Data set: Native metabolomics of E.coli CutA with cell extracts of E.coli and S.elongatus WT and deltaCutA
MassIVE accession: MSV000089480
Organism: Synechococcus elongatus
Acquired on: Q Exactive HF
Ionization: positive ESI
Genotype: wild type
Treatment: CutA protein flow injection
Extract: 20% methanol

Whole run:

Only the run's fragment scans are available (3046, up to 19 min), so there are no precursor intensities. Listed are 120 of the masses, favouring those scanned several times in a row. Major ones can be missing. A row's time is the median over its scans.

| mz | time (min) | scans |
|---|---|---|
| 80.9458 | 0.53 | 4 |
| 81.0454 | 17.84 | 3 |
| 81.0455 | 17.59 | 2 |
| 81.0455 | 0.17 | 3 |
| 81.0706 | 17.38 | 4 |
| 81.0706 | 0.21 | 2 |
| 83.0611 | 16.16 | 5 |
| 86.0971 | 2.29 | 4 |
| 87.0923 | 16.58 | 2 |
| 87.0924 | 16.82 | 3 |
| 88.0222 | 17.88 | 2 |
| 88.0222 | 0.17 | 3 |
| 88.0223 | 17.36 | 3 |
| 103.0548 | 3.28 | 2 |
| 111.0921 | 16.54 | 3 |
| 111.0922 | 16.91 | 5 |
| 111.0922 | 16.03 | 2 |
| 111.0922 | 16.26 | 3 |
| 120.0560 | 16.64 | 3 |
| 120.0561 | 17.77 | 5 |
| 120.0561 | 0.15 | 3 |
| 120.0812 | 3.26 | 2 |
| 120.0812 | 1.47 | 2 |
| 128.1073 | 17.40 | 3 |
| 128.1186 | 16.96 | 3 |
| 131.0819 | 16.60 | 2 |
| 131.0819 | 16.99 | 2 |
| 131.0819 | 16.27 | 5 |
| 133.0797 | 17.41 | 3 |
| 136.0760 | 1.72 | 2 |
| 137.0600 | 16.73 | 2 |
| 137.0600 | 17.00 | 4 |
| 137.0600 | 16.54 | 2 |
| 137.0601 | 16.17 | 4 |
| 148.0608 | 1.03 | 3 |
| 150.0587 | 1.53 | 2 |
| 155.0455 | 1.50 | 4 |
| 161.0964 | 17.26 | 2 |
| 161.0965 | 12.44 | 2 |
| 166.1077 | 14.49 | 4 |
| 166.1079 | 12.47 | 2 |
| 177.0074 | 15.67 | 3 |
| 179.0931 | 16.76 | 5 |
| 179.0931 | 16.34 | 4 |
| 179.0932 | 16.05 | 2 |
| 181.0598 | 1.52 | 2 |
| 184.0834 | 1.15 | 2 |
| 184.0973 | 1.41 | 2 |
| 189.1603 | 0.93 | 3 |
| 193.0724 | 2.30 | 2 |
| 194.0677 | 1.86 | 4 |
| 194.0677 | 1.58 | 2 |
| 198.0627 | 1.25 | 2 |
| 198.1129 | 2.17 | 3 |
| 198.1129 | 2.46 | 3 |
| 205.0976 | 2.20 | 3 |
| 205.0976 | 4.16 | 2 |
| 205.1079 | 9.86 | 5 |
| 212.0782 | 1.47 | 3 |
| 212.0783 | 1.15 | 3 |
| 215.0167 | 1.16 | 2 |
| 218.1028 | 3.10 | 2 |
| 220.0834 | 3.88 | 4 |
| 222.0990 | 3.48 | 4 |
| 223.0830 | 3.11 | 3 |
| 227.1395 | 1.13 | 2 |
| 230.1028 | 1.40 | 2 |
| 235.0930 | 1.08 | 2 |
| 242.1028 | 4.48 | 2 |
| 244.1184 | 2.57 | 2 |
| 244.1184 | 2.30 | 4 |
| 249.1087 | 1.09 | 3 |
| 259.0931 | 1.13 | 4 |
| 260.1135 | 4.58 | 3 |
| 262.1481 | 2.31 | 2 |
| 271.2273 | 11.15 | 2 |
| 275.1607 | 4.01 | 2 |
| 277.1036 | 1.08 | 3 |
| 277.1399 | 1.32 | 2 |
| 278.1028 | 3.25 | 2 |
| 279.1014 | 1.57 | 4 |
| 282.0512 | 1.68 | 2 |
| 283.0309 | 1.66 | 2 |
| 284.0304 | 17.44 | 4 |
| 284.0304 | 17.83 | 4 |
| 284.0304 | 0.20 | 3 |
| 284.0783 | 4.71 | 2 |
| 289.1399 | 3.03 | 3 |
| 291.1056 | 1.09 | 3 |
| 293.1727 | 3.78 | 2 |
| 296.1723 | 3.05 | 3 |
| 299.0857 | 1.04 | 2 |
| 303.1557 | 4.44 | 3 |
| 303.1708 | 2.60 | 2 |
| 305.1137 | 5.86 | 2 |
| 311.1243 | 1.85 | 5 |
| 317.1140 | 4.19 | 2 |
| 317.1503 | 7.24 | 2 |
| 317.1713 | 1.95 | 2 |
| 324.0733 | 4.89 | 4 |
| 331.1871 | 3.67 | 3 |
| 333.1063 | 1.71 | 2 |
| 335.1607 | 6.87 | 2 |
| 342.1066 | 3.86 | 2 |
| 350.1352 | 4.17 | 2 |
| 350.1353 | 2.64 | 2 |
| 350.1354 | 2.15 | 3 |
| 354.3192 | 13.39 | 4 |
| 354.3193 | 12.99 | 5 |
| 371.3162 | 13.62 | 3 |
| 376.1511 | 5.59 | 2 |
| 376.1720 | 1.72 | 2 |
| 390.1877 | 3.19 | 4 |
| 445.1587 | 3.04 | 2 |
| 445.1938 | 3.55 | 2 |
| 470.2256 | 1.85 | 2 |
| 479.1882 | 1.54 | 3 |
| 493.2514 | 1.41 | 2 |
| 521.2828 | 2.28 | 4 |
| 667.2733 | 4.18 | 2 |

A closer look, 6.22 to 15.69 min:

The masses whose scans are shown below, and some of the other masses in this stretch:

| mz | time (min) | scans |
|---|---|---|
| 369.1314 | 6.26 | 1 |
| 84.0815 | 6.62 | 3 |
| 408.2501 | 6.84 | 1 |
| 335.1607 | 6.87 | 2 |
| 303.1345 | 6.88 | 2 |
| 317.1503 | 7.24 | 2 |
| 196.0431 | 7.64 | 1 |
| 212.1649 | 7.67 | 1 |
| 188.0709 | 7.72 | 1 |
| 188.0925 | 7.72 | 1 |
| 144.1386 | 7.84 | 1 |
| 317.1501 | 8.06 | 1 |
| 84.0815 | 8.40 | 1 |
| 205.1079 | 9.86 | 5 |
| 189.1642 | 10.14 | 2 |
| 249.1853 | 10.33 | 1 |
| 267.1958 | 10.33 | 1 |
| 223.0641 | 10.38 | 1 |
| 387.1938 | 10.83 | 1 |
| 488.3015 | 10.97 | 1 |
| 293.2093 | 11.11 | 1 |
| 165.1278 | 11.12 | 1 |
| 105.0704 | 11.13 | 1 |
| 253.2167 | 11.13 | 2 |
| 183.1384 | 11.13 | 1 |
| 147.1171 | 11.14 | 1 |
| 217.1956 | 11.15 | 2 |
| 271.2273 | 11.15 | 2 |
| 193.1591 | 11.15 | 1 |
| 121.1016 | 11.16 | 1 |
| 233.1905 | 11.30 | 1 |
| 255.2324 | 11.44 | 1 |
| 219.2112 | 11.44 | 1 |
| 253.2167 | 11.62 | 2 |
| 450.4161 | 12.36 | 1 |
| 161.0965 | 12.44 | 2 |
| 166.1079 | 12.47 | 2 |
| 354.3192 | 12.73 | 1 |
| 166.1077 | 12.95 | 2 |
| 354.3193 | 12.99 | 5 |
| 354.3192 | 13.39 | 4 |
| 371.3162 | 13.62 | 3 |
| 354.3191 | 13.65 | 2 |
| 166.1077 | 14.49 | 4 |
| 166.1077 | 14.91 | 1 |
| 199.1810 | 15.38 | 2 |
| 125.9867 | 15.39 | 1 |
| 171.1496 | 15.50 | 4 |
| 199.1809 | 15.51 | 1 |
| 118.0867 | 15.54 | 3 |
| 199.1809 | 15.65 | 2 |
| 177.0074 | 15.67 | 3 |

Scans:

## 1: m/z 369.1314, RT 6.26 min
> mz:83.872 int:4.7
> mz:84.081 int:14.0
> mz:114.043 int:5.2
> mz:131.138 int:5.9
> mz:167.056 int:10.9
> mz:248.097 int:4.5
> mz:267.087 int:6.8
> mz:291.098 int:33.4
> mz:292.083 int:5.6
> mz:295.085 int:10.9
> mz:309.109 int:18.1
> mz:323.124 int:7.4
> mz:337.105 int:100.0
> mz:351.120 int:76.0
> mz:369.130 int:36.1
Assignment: Losses from the precursor: H2O to 351.120, CH4O to 337.105. By mass alone: 84.081 C5H10N+.

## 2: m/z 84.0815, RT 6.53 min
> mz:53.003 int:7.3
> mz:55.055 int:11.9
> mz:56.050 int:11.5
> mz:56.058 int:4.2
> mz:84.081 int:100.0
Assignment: Tentative composition C5H10N+. Confidence 0.88.
Peak formulas, by exact mass:
- 84.081: precursor
- 56.050: C3H6N+ (C2H4 lost)
- 55.055: C4H7+ (CH3N lost)
Chance of each structure for C5H9N [M+H]+:
- 2-methyl-1-azabicyclo[1.1.1]pentane, CC1C2CN1C2 (11%)
- 1,2,3,6-Tetrahydropyridine, C1=CCNCC1 (7%)
- 2-Methylbutyronitrile, CCC(C)C#N (5%)
- not listed (77%)

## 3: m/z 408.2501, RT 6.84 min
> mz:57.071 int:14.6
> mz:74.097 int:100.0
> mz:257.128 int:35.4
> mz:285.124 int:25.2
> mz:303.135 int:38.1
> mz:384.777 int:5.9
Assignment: By mass alone: 74.097 C4H12N+, 57.071 C4H9+.

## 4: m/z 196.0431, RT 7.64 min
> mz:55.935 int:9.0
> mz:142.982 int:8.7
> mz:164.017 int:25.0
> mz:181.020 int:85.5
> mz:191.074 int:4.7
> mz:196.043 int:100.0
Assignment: Likely formula C9H9NO2S ([M+H]+, ion C9H10NO2S+). Confidence 0.90.
Peak formulas, by exact mass:
- 196.043: precursor
- 181.020: C8H7NO2S+•
- 164.017: C8H6NOS+ (CH4O lost)
Chance of each structure for C9H9NO2S [M+H]+:
- COc1nc2ccc(C)c(O)c2s1 (in silico) (9%)
- COc1ccc2nc(C)sc2c1O (in silico) (5%)
- COc1cc2nc(C)sc2cc1O (in silico) (5%)
- not listed (81%)

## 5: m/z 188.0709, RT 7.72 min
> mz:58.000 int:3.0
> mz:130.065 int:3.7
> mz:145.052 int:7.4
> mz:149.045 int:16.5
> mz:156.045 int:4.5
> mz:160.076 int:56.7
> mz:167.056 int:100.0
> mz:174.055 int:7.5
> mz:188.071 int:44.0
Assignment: Likely siloxane background ion. Confidence 0.95.

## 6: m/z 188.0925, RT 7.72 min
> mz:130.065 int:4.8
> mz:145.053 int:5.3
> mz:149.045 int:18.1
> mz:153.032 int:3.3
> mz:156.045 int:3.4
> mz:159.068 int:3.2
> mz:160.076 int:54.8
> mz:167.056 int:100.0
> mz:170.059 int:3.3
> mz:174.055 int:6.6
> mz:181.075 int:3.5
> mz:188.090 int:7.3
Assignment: Likely siloxane background ion. Confidence 0.95.

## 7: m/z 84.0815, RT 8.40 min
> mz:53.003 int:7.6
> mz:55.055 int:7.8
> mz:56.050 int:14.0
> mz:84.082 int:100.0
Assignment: Tentative composition C5H10N+. Confidence 0.88.
Peak formulas, by exact mass:
- 84.082: precursor
- 56.050: C3H6N+ (C2H4 lost)
- 55.055: C4H7+ (CH3N lost)
Chance of each structure for C5H9N [M+H]+:
- 2-methyl-1-azabicyclo[1.1.1]pentane, CC1C2CN1C2 (11%)
- 1,2,3,6-Tetrahydropyridine, C1=CCNCC1 (7%)
- 2-Methylbutyronitrile, CCC(C)C#N (5%)
- not listed (77%)

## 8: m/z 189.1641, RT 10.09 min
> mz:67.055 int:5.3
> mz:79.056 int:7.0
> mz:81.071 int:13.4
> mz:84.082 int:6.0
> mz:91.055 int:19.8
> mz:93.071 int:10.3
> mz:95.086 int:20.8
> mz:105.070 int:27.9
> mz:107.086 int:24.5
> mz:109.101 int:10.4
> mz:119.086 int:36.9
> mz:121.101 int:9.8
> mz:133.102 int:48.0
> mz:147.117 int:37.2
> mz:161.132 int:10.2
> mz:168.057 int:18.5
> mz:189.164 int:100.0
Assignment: Losses from the precursor: C2H4 to 161.132, C3H6 to 147.117, C4H8 to 133.102, C5H8 to 121.101. By mass alone: 133.102 C10H13+, 121.101 C9H13+, 119.086 C9H11+, 109.101 C8H13+, 107.086 C8H11+, 105.070 C8H9+, 95.086 C7H11+, 93.071 C7H9+, 91.055 C7H7+, 81.071 C6H9+, 67.055 C5H7+. Often a marker: 91.055 (benzyl or tropylium); isomers are possible.

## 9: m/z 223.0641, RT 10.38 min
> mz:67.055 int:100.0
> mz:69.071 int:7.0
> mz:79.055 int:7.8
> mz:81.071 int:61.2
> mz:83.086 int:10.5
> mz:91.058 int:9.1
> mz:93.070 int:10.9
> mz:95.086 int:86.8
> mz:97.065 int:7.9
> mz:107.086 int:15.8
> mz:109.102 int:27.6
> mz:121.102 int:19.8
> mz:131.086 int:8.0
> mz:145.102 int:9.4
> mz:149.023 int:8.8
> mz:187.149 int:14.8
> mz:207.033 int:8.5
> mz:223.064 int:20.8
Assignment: By mass alone: 131.086 C10H11+, 107.086 C8H11+, 97.065 C6H9O+, 95.086 C7H11+, 93.070 C7H9+, 81.071 C6H9+, 69.071 C5H9+, 67.055 C5H7+.

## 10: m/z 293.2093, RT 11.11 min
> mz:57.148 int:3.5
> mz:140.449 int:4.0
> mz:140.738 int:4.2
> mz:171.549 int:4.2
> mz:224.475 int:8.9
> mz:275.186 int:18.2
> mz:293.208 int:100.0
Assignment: Ion formula C16H30NaO3+; adduct and structure open. This ion alone may not settle the call.

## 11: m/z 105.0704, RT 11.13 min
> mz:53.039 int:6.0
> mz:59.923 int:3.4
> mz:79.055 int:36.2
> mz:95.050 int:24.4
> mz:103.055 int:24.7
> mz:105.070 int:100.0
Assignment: Ion formula C8H9+; adduct and structure open.

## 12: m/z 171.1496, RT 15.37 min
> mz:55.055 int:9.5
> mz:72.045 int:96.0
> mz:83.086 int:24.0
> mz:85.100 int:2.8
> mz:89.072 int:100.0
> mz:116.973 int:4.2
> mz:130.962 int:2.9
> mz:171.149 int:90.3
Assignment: Likely formula C9H18N2O ([M+H]+, ion C9H19N2O+). Confidence 0.90.
Peak formulas, by exact mass:
- 171.149: precursor
- 89.072: C3H9N2O+ (C6H10 lost)
- 83.086: C6H11+ (C3H8N2O lost)
- 72.045: C3H6NO+ (C6H13N lost)
- 55.055: C4H7+
Chance of each structure for C9H18N2O [M+H]+:
- 3-Cyclohexyl-1,1-dimethylurea, CN(C)C(=O)NC1CCCCC1 (28%)
- not listed (72%)

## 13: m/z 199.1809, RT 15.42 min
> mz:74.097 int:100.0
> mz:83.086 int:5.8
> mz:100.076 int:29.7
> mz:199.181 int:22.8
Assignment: Likely formula C11H22N2O ([M+H]+, ion C11H23N2O+). Confidence 0.96. Likely class: Organic carbonic acids and derivatives.
Peak formulas, by exact mass:
- 199.181: precursor
- 100.076: C5H10NO+ (C6H13N lost)
- 83.086: C6H11+
- 74.097: C4H12N+
Chance of each structure for C11H22N2O [M+H]+:
- 3-cyclohexyl-1,1-diethylurea, CCN(CC)C(=O)NC1CCCCC1 (20%)
- not listed (80%)

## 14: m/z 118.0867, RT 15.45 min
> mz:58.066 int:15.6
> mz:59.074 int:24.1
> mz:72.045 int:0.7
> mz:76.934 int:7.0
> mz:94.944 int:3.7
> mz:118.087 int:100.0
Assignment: Ion formula C5H12NO2+; adduct and structure open. Confidence 0.92. Likely class: Carboxylic acids and derivatives.
Peak formulas, by exact mass:
- 118.087: precursor
- 58.066: C3H8N+ (C2H4O2 lost)

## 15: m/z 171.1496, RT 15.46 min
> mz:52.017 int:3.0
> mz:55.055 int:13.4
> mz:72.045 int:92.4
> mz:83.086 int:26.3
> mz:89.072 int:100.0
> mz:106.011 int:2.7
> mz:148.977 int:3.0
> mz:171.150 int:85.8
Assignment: Likely formula C9H18N2O ([M+H]+, ion C9H19N2O+). Confidence 0.91.
Peak formulas, by exact mass:
- 171.150: precursor
- 89.072: C3H9N2O+ (C6H10 lost)
- 83.086: C6H11+ (C3H8N2O lost)
- 72.045: C3H6NO+ (C6H13N lost)
- 55.055: C4H7+
Chance of each structure for C9H18N2O [M+H]+:
- 3-Cyclohexyl-1,1-dimethylurea, CN(C)C(=O)NC1CCCCC1 (28%)
- not listed (72%)

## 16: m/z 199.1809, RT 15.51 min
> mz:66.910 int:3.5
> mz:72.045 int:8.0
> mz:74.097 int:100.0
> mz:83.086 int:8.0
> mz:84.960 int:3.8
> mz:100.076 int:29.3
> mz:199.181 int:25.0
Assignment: Likely formula C11H22N2O ([M+H]+, ion C11H23N2O+). Confidence 0.96. Likely class: Organic carbonic acids and derivatives.
Peak formulas, by exact mass:
- 199.181: precursor
- 100.076: C5H10NO+ (C6H13N lost)
- 83.086: C6H11+
- 74.097: C4H12N+
- 72.045: C3H6NO+
Chance of each structure for C11H22N2O [M+H]+:
- 3-cyclohexyl-1,1-diethylurea, CCN(CC)C(=O)NC1CCCCC1 (20%)
- not listed (80%)

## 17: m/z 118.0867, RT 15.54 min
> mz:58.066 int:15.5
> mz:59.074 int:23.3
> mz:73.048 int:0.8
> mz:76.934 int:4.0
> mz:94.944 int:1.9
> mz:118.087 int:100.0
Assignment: Ion formula C5H12NO2+; adduct and structure open. Confidence 0.93.
Peak formulas, by exact mass:
- 118.087: precursor
- 58.066: C3H8N+ (C2H4O2 lost)

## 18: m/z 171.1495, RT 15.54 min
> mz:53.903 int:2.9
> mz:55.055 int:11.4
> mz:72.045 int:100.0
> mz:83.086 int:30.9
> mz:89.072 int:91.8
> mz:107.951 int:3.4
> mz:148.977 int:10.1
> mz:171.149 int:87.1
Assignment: Likely formula C9H18N2O ([M+H]+, ion C9H19N2O+). Confidence 0.91.
Peak formulas, by exact mass:
- 171.149: precursor
- 89.072: C3H9N2O+ (C6H10 lost)
- 83.086: C6H11+ (C3H8N2O lost)
- 72.045: C3H6NO+ (C6H13N lost)
- 55.055: C4H7+
Chance of each structure for C9H18N2O [M+H]+:
- 3-Cyclohexyl-1,1-dimethylurea, CN(C)C(=O)NC1CCCCC1 (28%)
- not listed (72%)

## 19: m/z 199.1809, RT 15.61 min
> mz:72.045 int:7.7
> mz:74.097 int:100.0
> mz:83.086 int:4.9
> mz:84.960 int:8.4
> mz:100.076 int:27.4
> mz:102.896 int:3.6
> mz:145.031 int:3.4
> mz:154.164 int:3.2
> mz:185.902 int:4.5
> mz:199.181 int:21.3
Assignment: Likely formula C11H22N2O ([M+H]+, ion C11H23N2O+). Confidence 0.95. Likely class: Organic carbonic acids and derivatives.
Peak formulas, by exact mass:
- 199.181: precursor
- 100.076: C5H10NO+ (C6H13N lost)
- 83.086: C6H11+
- 74.097: C4H12N+
- 72.045: C3H6NO+
Chance of each structure for C11H22N2O [M+H]+:
- 3-cyclohexyl-1,1-diethylurea, CCN(CC)C(=O)NC1CCCCC1 (20%)
- not listed (80%)

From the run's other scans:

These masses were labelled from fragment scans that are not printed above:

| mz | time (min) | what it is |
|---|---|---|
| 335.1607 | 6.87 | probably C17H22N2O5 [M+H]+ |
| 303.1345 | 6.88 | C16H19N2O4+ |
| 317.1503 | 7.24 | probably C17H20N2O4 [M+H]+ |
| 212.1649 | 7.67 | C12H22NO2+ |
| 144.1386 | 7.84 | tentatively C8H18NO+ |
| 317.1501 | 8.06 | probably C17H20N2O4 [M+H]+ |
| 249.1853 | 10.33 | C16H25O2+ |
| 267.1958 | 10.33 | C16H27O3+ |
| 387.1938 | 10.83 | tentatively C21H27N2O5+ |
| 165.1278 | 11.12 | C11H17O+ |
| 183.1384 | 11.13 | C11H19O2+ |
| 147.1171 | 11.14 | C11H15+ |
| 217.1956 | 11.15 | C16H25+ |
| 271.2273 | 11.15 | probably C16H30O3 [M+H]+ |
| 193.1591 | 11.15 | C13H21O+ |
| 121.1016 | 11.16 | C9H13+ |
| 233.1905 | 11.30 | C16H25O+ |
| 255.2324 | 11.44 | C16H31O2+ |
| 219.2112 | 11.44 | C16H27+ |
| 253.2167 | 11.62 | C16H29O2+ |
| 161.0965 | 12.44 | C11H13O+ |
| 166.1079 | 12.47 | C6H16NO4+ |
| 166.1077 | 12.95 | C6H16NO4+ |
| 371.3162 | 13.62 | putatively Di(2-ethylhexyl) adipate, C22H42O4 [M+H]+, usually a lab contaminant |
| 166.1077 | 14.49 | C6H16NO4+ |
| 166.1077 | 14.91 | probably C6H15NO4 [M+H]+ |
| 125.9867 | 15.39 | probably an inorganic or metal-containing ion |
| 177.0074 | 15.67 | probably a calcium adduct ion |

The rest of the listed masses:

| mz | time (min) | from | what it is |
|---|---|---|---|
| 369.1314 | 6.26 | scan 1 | unlabelled |
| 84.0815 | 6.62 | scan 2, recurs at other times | tentatively C5H10N+ (perhaps background, or a peak's tail) |
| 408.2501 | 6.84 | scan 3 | unlabelled |
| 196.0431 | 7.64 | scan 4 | probably C9H9NO2S [M+H]+ |
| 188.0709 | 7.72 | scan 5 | probably a siloxane background ion |
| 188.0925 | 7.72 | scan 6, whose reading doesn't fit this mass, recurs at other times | unlabelled (perhaps background, or a peak's tail) |
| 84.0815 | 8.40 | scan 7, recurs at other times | tentatively C5H10N+ (perhaps background, or a peak's tail) |
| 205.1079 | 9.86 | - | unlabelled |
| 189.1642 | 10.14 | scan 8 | unlabelled |
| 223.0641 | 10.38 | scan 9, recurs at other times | unlabelled (perhaps background, or a peak's tail) |
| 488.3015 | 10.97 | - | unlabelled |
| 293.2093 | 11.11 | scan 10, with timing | probably [M+Na]+ of the molecule that gives 271.2273 (C16H30O3) |
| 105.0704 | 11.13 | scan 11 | probably C8H9+ |
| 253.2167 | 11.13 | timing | probably [M+H-H2O]+ of the molecule that gives 271.2273 (C16H30O3) |
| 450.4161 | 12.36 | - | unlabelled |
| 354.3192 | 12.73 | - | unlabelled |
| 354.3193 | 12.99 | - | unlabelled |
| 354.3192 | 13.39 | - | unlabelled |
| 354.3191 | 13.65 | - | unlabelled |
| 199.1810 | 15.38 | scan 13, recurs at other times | probably C11H22N2O [M+H]+ (perhaps background, or a peak's tail) |
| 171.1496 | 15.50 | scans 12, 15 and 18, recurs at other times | probably C9H18N2O [M+H]+ (perhaps background, or a peak's tail) |
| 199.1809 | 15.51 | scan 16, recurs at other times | probably C11H22N2O [M+H]+ (perhaps background, or a peak's tail) |
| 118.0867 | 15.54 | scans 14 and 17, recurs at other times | C5H12NO2+ (perhaps background, or a peak's tail) |
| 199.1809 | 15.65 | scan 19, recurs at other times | probably C11H22N2O [M+H]+ (perhaps background, or a peak's tail) |

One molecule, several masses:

- At 11.15 min, 3 masses probably come from one molecule, C16H30O3: 271.2273 [M+H]+, 293.2093 [M+Na]+ and 253.2167 [M+H-H2O]+.